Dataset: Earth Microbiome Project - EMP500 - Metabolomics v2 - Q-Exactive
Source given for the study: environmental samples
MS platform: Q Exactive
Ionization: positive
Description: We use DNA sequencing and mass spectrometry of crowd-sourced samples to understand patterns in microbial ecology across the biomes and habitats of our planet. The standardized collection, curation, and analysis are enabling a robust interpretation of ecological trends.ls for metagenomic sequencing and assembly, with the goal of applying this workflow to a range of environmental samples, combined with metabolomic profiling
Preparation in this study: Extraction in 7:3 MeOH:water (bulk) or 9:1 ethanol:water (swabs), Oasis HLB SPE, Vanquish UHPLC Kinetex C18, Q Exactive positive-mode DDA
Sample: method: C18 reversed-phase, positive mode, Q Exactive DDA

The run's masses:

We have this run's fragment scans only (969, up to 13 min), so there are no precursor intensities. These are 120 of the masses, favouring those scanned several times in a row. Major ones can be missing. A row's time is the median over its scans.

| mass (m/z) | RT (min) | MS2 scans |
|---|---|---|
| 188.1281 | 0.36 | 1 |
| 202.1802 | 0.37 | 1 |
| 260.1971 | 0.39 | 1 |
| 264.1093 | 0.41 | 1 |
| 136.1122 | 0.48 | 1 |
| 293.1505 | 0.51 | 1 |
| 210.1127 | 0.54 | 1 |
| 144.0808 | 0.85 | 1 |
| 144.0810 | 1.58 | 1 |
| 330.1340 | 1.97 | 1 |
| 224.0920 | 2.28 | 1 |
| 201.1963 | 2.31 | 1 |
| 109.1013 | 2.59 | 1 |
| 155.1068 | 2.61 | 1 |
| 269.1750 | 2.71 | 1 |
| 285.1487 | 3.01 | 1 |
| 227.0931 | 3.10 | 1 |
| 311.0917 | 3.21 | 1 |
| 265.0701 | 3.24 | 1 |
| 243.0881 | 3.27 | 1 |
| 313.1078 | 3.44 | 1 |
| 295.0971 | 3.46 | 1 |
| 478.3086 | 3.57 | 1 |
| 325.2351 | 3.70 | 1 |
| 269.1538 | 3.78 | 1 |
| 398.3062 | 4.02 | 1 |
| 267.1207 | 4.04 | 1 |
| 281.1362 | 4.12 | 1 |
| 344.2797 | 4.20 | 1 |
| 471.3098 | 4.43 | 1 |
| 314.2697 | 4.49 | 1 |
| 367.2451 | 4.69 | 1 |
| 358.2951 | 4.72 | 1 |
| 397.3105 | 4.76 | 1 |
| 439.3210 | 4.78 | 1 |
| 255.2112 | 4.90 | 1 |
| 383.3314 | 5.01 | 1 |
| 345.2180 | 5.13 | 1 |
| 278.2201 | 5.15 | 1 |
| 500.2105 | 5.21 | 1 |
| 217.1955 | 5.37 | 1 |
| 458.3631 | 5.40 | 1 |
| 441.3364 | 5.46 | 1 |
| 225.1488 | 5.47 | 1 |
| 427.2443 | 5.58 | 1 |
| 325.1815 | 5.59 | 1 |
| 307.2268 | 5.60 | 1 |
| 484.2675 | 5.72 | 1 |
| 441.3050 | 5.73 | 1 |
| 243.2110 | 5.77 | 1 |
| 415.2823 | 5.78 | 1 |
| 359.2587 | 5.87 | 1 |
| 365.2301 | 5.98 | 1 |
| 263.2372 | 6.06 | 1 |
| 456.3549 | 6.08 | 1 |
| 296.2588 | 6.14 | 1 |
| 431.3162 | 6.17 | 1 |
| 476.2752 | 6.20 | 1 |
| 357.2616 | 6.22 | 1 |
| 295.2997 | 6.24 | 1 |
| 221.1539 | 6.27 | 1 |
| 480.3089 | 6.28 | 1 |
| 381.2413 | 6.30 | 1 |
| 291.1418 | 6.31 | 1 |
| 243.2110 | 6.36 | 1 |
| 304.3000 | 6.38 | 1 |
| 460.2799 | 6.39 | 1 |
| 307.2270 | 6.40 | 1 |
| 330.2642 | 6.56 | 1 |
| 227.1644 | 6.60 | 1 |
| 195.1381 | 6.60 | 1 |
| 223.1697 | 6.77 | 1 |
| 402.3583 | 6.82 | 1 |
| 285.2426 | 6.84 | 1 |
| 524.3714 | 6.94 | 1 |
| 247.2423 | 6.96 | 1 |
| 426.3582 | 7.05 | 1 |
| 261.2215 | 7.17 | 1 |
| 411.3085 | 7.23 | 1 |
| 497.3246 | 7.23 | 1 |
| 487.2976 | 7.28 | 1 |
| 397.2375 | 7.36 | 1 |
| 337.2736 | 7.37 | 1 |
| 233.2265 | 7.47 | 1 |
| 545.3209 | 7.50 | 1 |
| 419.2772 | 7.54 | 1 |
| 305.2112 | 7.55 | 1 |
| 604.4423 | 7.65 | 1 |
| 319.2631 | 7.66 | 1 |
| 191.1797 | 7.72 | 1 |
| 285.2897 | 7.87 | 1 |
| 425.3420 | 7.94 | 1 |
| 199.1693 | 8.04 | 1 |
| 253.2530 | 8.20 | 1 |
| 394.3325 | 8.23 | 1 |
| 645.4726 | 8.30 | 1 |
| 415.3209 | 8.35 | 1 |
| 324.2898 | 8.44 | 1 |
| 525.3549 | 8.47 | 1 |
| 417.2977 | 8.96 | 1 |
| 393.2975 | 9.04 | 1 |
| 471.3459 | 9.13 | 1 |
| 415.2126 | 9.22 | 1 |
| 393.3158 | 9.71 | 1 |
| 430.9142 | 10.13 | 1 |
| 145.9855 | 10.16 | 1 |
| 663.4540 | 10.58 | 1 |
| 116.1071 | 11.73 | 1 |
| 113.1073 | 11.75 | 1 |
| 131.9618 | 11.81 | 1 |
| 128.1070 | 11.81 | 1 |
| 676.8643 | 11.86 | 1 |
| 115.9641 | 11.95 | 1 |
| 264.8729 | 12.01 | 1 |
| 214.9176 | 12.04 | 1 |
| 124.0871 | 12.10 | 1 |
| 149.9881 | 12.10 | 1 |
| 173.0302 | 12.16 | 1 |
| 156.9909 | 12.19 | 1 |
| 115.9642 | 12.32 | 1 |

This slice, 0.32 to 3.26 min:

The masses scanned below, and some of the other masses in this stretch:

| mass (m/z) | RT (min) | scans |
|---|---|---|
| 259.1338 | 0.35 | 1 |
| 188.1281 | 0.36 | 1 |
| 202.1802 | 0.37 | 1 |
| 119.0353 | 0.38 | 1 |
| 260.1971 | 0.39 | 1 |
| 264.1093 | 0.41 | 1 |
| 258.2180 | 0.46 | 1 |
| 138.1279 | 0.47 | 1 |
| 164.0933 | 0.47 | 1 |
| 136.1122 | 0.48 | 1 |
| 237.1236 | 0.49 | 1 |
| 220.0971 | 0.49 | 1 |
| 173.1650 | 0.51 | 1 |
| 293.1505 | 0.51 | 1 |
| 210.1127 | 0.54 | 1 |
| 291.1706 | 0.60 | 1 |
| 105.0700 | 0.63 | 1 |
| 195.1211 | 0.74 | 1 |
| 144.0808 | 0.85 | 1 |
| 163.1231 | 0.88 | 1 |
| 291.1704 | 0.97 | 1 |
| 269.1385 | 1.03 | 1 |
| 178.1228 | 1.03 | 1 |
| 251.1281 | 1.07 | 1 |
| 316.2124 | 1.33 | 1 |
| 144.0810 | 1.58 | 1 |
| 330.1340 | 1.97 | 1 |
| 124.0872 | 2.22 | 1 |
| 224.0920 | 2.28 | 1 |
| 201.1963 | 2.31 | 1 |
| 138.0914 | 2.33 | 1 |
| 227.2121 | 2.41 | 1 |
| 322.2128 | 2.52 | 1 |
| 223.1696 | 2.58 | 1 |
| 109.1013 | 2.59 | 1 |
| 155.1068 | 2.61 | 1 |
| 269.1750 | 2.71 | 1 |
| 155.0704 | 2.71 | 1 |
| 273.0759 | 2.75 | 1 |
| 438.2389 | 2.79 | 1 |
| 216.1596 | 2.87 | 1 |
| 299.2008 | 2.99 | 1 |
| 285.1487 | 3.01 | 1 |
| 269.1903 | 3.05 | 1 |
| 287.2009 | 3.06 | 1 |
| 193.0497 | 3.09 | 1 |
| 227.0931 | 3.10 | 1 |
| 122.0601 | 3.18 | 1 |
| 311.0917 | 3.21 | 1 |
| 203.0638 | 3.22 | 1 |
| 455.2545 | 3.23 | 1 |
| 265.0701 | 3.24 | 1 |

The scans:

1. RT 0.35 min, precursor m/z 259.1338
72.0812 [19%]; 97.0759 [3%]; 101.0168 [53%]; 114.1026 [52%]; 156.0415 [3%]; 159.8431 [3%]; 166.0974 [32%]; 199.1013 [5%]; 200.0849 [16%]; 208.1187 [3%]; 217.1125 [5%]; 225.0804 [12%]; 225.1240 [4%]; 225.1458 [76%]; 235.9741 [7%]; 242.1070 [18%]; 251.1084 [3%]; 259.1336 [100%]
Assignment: Likely formula C9H18N6OS ([M+H]+, ion C9H19N6OS+). Estimated probability 0.80. Class: Carboxylic acids and derivatives.
Fragment ions: 72.0812 C4H10N+; 101.0168 C3H5N2S+; 114.1026 C5H12N3+; 166.0974 C8H12N3O+ (CH7N3S lost); 199.1013 C8H15N4S+ (CH4N2O lost); 200.0849 C8H14N3OS+ (CH5N3 lost); 217.1125 C8H17N4OS+ (CH2N2 lost); 225.1458 C9H17N6O+ (H2S lost); 242.1070 C9H16N5OS+ (NH3 lost); 259.1336 precursor

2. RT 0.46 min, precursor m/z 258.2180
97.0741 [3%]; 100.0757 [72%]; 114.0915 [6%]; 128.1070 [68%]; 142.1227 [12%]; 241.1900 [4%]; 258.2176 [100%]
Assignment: Likely formula C13H27N3O2 ([M+H]+, ion C13H28N3O2+). Estimated probability 0.87.
Fragment ions: 100.0757 C5H10NO+; 114.0915 C6H12NO+; 128.1070 C7H14NO+; 142.1227 C8H16NO+; 258.2176 precursor
Chance of each structure for C13H27N3O2 [M+H]+: CCCC(=O)NCCCCNCCCNC(C)=O (in silico): 12%; CCCC(=O)NCCCNCCCCNC(C)=O (in silico): 7%; not listed: 81%

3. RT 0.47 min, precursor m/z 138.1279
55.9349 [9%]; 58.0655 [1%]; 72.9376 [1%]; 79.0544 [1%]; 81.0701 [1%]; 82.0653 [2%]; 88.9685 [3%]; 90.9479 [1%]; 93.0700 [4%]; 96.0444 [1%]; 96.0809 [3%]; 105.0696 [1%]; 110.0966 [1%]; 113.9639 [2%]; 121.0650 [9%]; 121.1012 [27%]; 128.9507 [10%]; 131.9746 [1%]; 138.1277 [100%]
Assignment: Ion formula C9H16N+; adduct and structure open. Estimated probability 0.94.
Fragment ions: 82.0653 C5H8N+ (C4H8 lost); 93.0700 C7H9+ (C2H7N lost); 96.0809 C6H10N+ (C3H6 lost); 110.0966 C7H12N+ (C2H4 lost); 138.1277 precursor

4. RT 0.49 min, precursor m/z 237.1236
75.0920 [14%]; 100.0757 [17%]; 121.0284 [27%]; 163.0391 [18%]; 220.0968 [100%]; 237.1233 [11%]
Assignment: Likely formula C12H16N2O3 ([M+H]+, ion C12H17N2O3+). Estimated probability 0.95.
Fragment ions: 75.0920 C3H11N2+; 100.0757 C5H10NO+; 121.0284 C7H5O2+; 163.0391 C9H7O3+ (C3H10N2 lost); 220.0968 C12H14NO3+ (NH3 lost); 237.1233 precursor
Chance of each structure for C12H16N2O3 [M+H]+: N-(3-aminopropyl)-3-(3,4-dihydroxyphenyl)prop-2-enamide, NCCCNC(=O)C=Cc1ccc(O)c(O)c1 (in silico): 12%; not listed: 88%

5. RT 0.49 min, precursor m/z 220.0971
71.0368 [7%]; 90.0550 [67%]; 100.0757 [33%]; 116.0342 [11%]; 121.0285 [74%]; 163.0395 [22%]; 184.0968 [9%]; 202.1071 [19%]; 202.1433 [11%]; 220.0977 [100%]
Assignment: Appears at about the same time as scan 4, and the two masses fit one molecule, C12H16N2O3, as [M+H]+ there and [M+H-NH3]+ here. The ion is then C12H14NO3+.
Fragment ions: 90.0550 C3H8NO2+; 100.0757 C5H10NO+; 116.0342 C4H6NO3+; 121.0285 C7H5O2+ (C5H9NO lost); 163.0395 C9H7O3+ (C3H7N lost); 220.0977 precursor

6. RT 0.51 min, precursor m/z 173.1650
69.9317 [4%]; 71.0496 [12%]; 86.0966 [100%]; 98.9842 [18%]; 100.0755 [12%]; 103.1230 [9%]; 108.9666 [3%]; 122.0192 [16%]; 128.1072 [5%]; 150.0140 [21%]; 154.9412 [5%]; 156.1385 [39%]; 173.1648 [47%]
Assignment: Likely formula C9H20N2O ([M+H]+, ion C9H21N2O+). Estimated probability 0.96. Class: Carboximidic acids and derivatives.
Fragment ions: 71.0496 C4H7O+; 86.0966 C5H12N+ (C4H9NO lost); 100.0755 C5H10NO+ (C4H11N lost); 103.1230 C5H15N2+ (C4H6O lost); 128.1072 C7H14NO+ (C2H7N lost); 156.1385 C9H18NO+ (NH3 lost); 173.1648 precursor
Chance of each structure for C9H20N2O [M+H]+: N-(5-aminopentyl)butanamide, CCCC(=O)NCCCCCN (in silico): 11%; N-(5-aminopentyl)-2-methylpropanamide, CC(C)C(=O)NCCCCCN: 5%; not listed: 84%

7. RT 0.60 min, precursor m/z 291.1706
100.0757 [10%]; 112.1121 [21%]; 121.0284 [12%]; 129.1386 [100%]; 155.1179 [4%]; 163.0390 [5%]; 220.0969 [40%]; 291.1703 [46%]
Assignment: Likely formula C16H22N2O3 ([M+H]+, ion C16H23N2O3+). Estimated probability 0.99.
Fragment ions: 100.0757 C5H10NO+; 112.1121 C7H14N+; 121.0284 C7H5O2+; 129.1386 C7H17N2+; 163.0390 C9H7O3+; 220.0969 C12H14NO3+ (C4H9N lost); 291.1703 precursor

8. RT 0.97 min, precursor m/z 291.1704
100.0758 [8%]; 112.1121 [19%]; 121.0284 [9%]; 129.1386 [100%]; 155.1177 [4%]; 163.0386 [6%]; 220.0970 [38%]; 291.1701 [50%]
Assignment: Likely formula C16H22N2O3 ([M+H]+, ion C16H23N2O3+). Estimated probability 0.99.
Fragment ions: 100.0758 C5H10NO+; 112.1121 C7H14N+; 121.0284 C7H5O2+; 129.1386 C7H17N2+; 155.1177 C8H15N2O+; 163.0386 C9H7O3+; 220.0970 C12H14NO3+ (C4H9N lost); 291.1701 precursor

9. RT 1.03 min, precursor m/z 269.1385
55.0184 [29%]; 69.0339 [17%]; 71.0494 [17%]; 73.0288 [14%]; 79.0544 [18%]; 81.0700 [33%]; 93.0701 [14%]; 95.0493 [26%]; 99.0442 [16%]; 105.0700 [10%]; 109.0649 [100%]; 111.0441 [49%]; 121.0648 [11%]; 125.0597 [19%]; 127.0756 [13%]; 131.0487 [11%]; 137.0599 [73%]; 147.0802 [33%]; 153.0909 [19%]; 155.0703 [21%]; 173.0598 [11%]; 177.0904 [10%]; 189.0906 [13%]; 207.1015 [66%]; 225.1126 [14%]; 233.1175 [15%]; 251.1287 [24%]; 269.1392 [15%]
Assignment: Ion formula C14H21O5+; adduct and structure open. Estimated probability 0.97.
Fragment ions: 55.0184 C3H3O+; 69.0339 C4H5O+; 71.0494 C4H7O+; 73.0288 C3H5O2+; 79.0544 C6H7+; 81.0700 C6H9+; 93.0701 C7H9+; 95.0493 C6H7O+; 99.0442 C5H7O2+; 105.0700 C8H9+; 109.0649 C7H9O+; 111.0441 C6H7O2+; 121.0648 C8H9O+; 125.0597 C7H9O2+; 127.0756 C7H11O2+; 131.0487 C9H7O+; 137.0599 C8H9O2+; 147.0802 C10H11O+; 153.0909 C9H13O2+; 155.0703 C8H11O3+; 173.0598 C11H9O2+; 177.0904 C11H13O2+ (C3H8O3 lost); 189.0906 C12H13O2+; 207.1015 C12H15O3+ (C2H6O2 lost); 225.1126 C12H17O4+ (C2H4O lost); 233.1175 C14H17O3+ (2 H2O lost); 251.1287 C14H19O4+ (H2O lost); 269.1392 precursor

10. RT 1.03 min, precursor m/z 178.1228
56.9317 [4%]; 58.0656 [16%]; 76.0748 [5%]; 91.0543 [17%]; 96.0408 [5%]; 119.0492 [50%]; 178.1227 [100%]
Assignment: Ion formula C11H16NO+; adduct and structure open. Estimated probability 1.00.
Fragment ions: 58.0656 C3H8N+; 76.0748 C3H10NO+; 91.0543 C7H7+ (C4H9NO lost); 119.0492 C8H7O+ (C3H9N lost); 178.1227 precursor
Chance of each structure for C11H16NO [M]+: (3-formylphenyl)methyl-trimethylazanium, C[N+](C)(C)Cc1cccc(C=O)c1: 34%; (2-formylphenyl)methyl-trimethylazanium, C[N+](C)(C)Cc1ccccc1C=O: 27%; trimethyl(phenacyl)azanium, C[N+](C)(C)CC(=O)c1ccccc1: 16%; (4-formylphenyl)methyl-trimethylazanium, C[N+](C)(C)Cc1ccc(C=O)cc1: 4%; not listed: 19%

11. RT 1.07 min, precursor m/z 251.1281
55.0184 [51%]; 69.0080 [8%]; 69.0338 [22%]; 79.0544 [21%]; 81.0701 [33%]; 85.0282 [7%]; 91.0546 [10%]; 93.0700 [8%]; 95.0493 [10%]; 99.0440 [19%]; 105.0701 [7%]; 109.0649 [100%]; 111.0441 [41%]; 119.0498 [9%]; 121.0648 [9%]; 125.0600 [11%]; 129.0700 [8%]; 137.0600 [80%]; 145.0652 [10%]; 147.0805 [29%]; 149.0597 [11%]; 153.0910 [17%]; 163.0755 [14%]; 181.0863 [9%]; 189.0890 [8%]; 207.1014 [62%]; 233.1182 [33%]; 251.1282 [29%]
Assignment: Ion formula C14H19O4+; adduct and structure open. Estimated probability 1.00.
Fragment ions: 55.0184 C3H3O+; 69.0338 C4H5O+; 79.0544 C6H7+; 81.0701 C6H9+; 85.0282 C4H5O2+; 91.0546 C7H7+; 93.0700 C7H9+; 95.0493 C6H7O+; 99.0440 C5H7O2+; 105.0701 C8H9+; 109.0649 C7H9O+; 111.0441 C6H7O2+; 119.0498 C8H7O+; 121.0648 C8H9O+; 125.0600 C7H9O2+; 129.0700 C10H9+; 137.0600 C8H9O2+; 145.0652 C10H9O+; 147.0805 C10H11O+; 149.0597 C9H9O2+; 153.0910 C9H13O2+ (C5H6O2 lost); 163.0755 C10H11O2+ (C4H8O2 lost); 181.0863 C10H13O3+ (C4H6O lost); 207.1014 C12H15O3+ (C2H4O lost); 233.1182 C14H17O3+ (H2O lost); 251.1282 precursor

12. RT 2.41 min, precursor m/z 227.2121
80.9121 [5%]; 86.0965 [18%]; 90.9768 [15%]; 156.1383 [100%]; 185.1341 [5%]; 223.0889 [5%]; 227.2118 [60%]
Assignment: Ion formula C13H27N2O+; adduct and structure open. Estimated probability 0.99.
Fragment ions: 86.0965 C5H12N+; 156.1383 C9H18NO+ (C4H9N lost); 227.2118 precursor

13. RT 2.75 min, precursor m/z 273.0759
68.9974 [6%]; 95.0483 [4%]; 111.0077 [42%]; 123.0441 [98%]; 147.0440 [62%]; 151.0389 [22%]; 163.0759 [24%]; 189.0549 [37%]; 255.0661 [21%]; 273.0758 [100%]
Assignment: Ion formula C15H13O5+; adduct and structure open. Estimated probability 1.00.
Fragment ions: 68.9974 C3HO2+; 111.0077 C5H3O3+; 123.0441 C7H7O2+; 147.0440 C9H7O2+; 151.0389 C8H7O3+; 189.0549 C11H9O3+ (C4H4O2 lost); 255.0661 C15H11O4+ (H2O lost); 273.0758 precursor

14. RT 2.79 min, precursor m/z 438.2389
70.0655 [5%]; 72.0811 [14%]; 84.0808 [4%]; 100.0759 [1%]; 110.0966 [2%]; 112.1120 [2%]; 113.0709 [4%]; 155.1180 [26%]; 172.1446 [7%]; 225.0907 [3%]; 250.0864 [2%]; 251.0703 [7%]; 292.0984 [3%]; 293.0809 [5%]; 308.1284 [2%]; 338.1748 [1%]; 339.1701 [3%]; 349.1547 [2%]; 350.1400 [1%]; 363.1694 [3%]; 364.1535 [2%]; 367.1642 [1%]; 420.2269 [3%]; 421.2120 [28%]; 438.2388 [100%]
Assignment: Level 2: Lunarine | C25H31N3O4 | [M+H]+ | O=C1CCC23C=CC(=O)NCCCCNCCCNC(=O)C=Cc4ccc(c2c4)OC3C1.
Fragment ions: 70.0655 C4H8N+; 72.0811 C4H10N+; 84.0808 C5H10N+; 100.0759 C5H10NO+; 110.0966 C7H12N+; 112.1120 C7H14N+; 113.0709 C5H9N2O+; 155.1180 C8H15N2O+; 172.1446 C8H18N3O+; 225.0907 C15H13O2+; 251.0703 C16H11O3+; 293.0809 C18H13O4+; 338.1748 C21H24NO3+; 339.1701 C20H23N2O3+ (C5H9NO lost); 349.1547 C21H21N2O3+ (C4H11NO lost); 350.1400 C21H20NO4+ (C4H12N2 lost); 421.2120 C25H29N2O4+ (NH3 lost); 438.2388 precursor

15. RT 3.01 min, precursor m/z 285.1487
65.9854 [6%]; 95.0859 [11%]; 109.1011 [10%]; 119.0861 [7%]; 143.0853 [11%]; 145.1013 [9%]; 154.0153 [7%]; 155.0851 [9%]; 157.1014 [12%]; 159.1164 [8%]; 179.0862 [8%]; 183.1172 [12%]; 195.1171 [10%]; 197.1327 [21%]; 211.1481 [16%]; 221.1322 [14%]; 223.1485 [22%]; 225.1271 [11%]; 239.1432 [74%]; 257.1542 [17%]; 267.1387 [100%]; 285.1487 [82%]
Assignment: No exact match. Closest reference: 9-hydroxy-7-(2-hydroxypropan-2-yl)-1,4a-dimethyl-2,3,4,9,10,10a-hexahydrophenanthrene-1-carboxylic acid, CC(C)(O)c1ccc2c(c1)C(O)CC1C(C)(C(=O)O)CCCC21C ([M+H-H2O]+ 315.1955), shifted by -30.0470 (-C2H6). Ion formula C18H21O3+. Treat the relationship as a lead only.
Fragment ions: 95.0859 C7H11+; 145.1013 C11H13+; 155.0851 C12H11+; 157.1014 C12H13+; 179.0862 C14H11+; 183.1172 C14H15+; 195.1171 C15H15+ (C3H6O3 lost); 211.1481 C16H19+ (C2H2O3 lost); 221.1322 C17H17+ (CH2O2 + H2O lost); 239.1432 C17H19O+ (CH2O2 lost); 267.1387 C18H19O2+ (H2O lost); 285.1487 precursor

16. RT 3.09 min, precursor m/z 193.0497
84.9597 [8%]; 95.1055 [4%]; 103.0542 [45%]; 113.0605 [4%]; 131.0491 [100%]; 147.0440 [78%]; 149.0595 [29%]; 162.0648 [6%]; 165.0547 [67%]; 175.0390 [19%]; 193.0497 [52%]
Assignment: Ion formula C10H9O4+; adduct and structure open. Estimated probability 1.00.
Fragment ions: 103.0542 C8H7+ (C2H2O4 lost); 131.0491 C9H7O+ (CH2O3 lost); 147.0440 C9H7O2+ (CH2O2 lost); 149.0595 C9H9O2+ (CO2 lost); 165.0547 C9H9O3+ (CO lost); 175.0390 C10H7O3+ (H2O lost); 193.0497 precursor

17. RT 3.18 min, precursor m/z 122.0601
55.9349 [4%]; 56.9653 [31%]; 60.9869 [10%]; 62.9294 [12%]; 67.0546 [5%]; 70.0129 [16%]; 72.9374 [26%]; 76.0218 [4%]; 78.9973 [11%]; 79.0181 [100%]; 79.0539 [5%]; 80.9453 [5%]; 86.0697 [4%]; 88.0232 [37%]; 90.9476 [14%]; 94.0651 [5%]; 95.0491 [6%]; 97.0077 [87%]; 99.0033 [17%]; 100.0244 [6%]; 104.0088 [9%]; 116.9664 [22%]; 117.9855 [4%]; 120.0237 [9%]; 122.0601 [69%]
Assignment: Tentative composition C7H8NO+.

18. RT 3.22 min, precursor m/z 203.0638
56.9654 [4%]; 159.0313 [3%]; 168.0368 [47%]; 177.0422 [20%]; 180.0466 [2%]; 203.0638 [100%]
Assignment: Tentative composition C11H11N2S+. A better scan would help confirm this.

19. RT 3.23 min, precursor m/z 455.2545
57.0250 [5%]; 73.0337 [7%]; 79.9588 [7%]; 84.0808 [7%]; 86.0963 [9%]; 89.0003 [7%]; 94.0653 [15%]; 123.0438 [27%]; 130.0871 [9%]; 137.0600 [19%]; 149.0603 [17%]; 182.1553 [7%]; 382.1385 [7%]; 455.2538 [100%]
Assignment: Tentative composition C26H35N2O5+. Estimated probability 0.76.
Fragment ions: 84.0808 C5H10N+; 86.0963 C5H12N+; 94.0653 C6H8N+; 123.0438 C7H7O2+; 130.0871 C6H12NO2+; 137.0600 C8H9O2+; 149.0603 C9H9O2+; 455.2538 precursor

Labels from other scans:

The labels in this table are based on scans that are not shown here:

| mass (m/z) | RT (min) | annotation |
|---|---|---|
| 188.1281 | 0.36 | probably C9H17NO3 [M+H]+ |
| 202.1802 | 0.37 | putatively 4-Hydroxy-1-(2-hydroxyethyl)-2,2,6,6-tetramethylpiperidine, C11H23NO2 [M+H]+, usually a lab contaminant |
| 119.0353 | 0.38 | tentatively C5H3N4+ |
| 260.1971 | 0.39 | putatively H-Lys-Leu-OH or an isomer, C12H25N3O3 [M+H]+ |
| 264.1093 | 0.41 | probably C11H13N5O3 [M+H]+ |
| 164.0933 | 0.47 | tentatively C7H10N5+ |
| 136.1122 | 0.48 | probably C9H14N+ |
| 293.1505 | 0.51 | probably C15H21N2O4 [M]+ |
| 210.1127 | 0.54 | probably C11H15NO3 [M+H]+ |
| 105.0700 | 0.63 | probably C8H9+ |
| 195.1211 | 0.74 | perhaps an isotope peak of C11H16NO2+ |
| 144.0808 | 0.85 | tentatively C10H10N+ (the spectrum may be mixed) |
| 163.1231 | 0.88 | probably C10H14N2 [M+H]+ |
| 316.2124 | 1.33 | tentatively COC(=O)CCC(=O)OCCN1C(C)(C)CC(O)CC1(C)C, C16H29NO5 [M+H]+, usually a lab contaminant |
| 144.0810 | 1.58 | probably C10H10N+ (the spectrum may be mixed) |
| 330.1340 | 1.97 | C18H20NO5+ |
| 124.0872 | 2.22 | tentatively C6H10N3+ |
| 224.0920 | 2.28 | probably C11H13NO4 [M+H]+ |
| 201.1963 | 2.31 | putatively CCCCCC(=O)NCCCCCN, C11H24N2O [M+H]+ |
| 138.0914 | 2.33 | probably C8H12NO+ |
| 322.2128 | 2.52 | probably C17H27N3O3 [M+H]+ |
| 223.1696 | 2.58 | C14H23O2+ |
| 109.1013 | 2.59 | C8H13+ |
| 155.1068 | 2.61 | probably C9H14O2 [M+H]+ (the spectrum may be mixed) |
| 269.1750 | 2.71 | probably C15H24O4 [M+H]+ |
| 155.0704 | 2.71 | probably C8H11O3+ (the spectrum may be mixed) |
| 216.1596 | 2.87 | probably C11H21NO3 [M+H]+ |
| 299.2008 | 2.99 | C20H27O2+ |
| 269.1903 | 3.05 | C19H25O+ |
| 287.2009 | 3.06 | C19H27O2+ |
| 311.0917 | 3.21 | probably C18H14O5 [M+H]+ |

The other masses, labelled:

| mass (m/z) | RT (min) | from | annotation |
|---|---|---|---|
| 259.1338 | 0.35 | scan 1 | probably C9H18N6OS [M+H]+ |
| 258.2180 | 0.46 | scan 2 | probably C13H27N3O2 [M+H]+ |
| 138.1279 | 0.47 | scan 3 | C9H16N+ |
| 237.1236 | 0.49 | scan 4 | probably C12H16N2O3 [M+H]+ |
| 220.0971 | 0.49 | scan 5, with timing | probably [M+H-NH3]+ of the molecule that gives 237.1236 (C12H16N2O3) |
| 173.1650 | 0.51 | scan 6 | probably C9H20N2O [M+H]+ |
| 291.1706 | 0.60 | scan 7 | probably C16H22N2O3 [M+H]+ |
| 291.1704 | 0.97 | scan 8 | probably C16H22N2O3 [M+H]+ |
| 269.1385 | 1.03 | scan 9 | C14H21O5+ |
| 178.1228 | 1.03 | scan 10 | C11H16NO+ |
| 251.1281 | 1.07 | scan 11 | C14H19O4+ |
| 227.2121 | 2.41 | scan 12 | C13H27N2O+ |
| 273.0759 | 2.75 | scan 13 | C15H13O5+ |
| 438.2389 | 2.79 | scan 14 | putatively Lunarine, C25H31N3O4 [M+H]+ |
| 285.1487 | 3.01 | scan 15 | C18H21O3+ |
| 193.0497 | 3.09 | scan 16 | C10H9O4+ |
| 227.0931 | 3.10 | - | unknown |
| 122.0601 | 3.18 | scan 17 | tentatively C7H8NO+ |
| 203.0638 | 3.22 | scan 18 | tentatively C11H11N2S+ |
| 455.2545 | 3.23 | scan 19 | tentatively C26H35N2O5+ |
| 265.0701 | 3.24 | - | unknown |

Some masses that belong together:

- At 0.49 min, 2 masses probably come from one molecule, C12H16N2O3: 237.1236 [M+H]+ and 220.0971 [M+H-NH3]+.